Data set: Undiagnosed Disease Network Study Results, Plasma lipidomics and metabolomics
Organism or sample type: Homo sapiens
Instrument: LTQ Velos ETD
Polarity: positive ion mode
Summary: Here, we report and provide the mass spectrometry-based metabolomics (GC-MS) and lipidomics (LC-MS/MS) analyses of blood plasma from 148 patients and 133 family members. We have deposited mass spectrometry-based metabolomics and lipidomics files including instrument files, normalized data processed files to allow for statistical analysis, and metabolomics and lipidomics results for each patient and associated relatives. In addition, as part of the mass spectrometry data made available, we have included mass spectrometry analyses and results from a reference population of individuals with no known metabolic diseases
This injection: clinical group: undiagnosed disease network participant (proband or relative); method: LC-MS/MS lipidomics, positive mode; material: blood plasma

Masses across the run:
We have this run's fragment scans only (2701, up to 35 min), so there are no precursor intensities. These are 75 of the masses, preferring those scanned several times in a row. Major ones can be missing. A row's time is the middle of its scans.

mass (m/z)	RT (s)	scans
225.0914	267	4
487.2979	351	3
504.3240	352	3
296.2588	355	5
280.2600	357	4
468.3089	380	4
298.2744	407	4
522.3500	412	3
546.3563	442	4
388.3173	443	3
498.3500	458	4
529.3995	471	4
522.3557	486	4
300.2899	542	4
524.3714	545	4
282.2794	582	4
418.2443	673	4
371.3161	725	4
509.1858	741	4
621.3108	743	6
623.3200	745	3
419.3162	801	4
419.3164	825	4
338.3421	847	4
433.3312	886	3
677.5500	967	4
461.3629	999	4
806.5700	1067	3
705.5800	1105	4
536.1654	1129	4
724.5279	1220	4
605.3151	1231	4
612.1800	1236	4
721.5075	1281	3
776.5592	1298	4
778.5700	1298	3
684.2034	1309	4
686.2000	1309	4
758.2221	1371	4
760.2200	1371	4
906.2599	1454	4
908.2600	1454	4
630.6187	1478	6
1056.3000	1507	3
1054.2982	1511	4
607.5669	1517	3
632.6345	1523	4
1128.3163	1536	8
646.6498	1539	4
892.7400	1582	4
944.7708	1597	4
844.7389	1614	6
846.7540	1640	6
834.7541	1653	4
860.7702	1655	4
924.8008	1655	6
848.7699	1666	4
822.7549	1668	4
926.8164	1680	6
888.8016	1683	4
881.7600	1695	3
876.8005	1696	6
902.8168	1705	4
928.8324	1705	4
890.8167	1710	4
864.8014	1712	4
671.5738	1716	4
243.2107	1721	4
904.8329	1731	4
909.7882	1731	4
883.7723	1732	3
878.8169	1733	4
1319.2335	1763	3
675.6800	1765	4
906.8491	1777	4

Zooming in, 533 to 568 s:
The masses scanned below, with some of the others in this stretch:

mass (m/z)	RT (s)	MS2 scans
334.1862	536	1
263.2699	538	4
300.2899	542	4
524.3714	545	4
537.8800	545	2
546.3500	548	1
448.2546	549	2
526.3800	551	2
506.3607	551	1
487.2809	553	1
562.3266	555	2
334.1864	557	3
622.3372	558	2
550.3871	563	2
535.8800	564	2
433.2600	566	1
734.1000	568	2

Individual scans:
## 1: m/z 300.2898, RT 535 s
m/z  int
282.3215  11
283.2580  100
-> Composition C18H38NO2+; not identified further. Much of the strong signal is not assigned to this ion.

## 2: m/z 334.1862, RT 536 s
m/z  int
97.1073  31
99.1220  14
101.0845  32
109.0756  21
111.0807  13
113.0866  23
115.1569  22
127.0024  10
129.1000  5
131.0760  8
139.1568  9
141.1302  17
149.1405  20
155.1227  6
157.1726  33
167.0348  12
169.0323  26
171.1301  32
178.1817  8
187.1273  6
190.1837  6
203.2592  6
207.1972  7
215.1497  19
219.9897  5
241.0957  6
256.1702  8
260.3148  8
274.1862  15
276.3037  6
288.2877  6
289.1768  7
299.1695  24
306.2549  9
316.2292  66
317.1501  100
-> Fragments with one fitting formula: 127.0024 C5H3O4+, 111.0807 C7H11O+, 109.0756 C6H9N2+. No confident formula. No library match.

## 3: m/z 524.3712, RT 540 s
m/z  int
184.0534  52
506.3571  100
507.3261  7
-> Tentative composition C26H55NO7P+.

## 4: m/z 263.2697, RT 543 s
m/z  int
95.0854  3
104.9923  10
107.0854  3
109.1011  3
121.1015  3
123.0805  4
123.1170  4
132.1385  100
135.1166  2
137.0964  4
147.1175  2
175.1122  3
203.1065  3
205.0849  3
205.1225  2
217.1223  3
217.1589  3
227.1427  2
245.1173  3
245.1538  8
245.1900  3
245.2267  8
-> Tentative composition C14H35N2O2+.
Annotated peaks: 132.1385: C7H18NO+

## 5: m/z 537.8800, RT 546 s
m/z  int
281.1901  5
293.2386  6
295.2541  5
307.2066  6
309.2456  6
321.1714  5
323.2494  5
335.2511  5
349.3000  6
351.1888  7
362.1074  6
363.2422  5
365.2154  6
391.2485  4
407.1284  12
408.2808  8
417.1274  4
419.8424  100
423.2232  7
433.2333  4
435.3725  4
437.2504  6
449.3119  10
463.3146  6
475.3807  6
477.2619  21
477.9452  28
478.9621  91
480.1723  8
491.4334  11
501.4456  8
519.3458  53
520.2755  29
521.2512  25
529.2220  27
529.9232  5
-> Reads as inorganic or metal-containing ion. A better scan would help confirm this.

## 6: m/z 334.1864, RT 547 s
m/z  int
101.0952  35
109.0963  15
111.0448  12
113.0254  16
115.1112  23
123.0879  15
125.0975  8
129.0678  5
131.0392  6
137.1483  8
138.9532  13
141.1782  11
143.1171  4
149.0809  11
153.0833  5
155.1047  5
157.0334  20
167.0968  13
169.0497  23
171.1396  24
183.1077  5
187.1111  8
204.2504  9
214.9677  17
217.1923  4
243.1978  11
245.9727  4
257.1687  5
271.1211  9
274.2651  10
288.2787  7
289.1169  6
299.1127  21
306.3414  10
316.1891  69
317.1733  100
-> Fragments with one fitting formula: 149.0809 C6H13O4+, 111.0448 C6H7O2+. No confident formula. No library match.

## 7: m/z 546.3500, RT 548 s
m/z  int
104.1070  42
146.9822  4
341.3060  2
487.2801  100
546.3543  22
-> Probably LPC 18:0, C26H54NO7P, as [M+Na]+.
Annotated peaks: 104.1070: C5H14NO+ | 487.2801: C23H45NaO7P+ | 546.3543: precursor

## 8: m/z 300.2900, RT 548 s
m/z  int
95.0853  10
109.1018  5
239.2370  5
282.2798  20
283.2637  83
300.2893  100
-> Likely Palmitoylethanolamide, CCCCCCCCCCCCCCCC(=O)NCCO or a close isomer (C18H37NO2, [M+H]+). Likely class: Organonitrogen compounds.
Annotated peaks: 95.0853: C7H11+ | 109.1018: C8H13+ | 239.2370: C16H31O+ | 282.2798: C18H36NO+ | 283.2637: C18H35O2+ | 300.2893: precursor

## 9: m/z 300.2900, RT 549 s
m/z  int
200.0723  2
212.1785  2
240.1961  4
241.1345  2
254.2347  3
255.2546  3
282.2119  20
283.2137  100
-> Composition C18H38NO2+; not identified further. A better scan would help confirm this.

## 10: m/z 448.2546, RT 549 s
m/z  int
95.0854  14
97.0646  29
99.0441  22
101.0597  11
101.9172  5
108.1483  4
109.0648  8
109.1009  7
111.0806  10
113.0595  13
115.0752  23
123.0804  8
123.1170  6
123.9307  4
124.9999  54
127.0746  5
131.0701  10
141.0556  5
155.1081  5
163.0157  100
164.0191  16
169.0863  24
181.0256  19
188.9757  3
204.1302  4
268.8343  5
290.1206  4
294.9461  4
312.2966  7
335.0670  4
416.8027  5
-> Fragments with one fitting formula: 169.0863 C9H13O3+, 131.0701 C6H11O3+, 123.1170 C9H15+, 123.0804 C8H11O+, 115.0752 C6H11O2+, 113.0595 C6H9O2+, 111.0806 C7H11O+, 109.1009 C8H13+, 109.0648 C7H9O+, 101.0597 C5H9O2+, 99.0441 C5H7O2+, 97.0646 C6H9O+, 95.0854 C7H11+. No confident formula. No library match.

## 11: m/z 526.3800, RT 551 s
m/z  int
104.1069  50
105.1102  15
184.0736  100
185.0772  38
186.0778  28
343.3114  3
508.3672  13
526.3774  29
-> Tentative composition C26H55NO7P+. What was isolated is the M+2 isotope of that ion.

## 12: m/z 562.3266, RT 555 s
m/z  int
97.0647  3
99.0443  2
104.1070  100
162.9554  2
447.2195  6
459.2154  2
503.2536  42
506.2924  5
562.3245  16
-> Tentatively the lipid LPC 18:0 (C26H54NO7P, [M+K]+).
Annotated peaks: 104.1070: C5H14NO+ | 503.2536: C23H45KO7P+ | 562.3245: precursor

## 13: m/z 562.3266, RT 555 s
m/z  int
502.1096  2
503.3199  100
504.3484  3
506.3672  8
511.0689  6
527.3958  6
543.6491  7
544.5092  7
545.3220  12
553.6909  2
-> Composition C26H54KNO7P+; not identified further. A better scan would help confirm this.

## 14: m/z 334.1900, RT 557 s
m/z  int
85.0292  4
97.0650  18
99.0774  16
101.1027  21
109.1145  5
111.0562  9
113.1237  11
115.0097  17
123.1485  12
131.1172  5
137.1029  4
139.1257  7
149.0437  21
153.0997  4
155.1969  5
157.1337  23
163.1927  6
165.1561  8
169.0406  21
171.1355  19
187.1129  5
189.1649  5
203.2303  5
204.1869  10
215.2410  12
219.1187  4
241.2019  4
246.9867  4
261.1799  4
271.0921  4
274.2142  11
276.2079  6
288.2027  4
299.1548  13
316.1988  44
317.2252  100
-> Fragments with one fitting formula: 157.1337 C8H17N2O+, 97.0650 C6H9O+. No confident formula. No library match.

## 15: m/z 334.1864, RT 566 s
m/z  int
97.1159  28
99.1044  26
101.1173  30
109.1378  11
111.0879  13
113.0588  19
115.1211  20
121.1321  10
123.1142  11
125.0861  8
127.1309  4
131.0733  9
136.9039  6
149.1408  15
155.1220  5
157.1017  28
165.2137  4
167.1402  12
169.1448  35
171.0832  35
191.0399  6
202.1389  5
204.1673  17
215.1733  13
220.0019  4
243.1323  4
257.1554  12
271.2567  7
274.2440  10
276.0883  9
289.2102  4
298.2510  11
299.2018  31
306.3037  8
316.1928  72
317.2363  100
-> Fragments with one fitting formula: 169.1448 C8H17N4+. No confident formula. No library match.

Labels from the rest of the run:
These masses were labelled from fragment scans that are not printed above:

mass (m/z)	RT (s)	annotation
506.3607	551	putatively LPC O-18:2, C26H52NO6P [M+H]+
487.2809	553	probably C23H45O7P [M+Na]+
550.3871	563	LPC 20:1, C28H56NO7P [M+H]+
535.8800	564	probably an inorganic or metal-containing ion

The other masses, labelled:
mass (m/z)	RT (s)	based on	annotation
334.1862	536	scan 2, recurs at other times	unlabelled (perhaps background, or a peak's tail)
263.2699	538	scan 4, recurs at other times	tentatively C14H35N2O2+ (perhaps background, or a peak's tail)
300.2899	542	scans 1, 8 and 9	likely Palmitoylethanolamide or an isomer, C18H37NO2 [M+H]+
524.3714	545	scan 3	tentatively C26H55NO7P+
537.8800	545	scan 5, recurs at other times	probably an inorganic or metal-containing ion (perhaps background, or a peak's tail)
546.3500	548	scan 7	likely LPC 18:0, C26H54NO7P [M+Na]+
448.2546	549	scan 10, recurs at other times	unlabelled (perhaps background, or a peak's tail)
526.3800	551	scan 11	perhaps an isotope peak of C26H55NO7P+
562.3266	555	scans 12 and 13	tentatively LPC 18:0, C26H54NO7P [M+K]+
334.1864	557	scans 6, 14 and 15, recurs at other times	unlabelled (perhaps background, or a peak's tail)
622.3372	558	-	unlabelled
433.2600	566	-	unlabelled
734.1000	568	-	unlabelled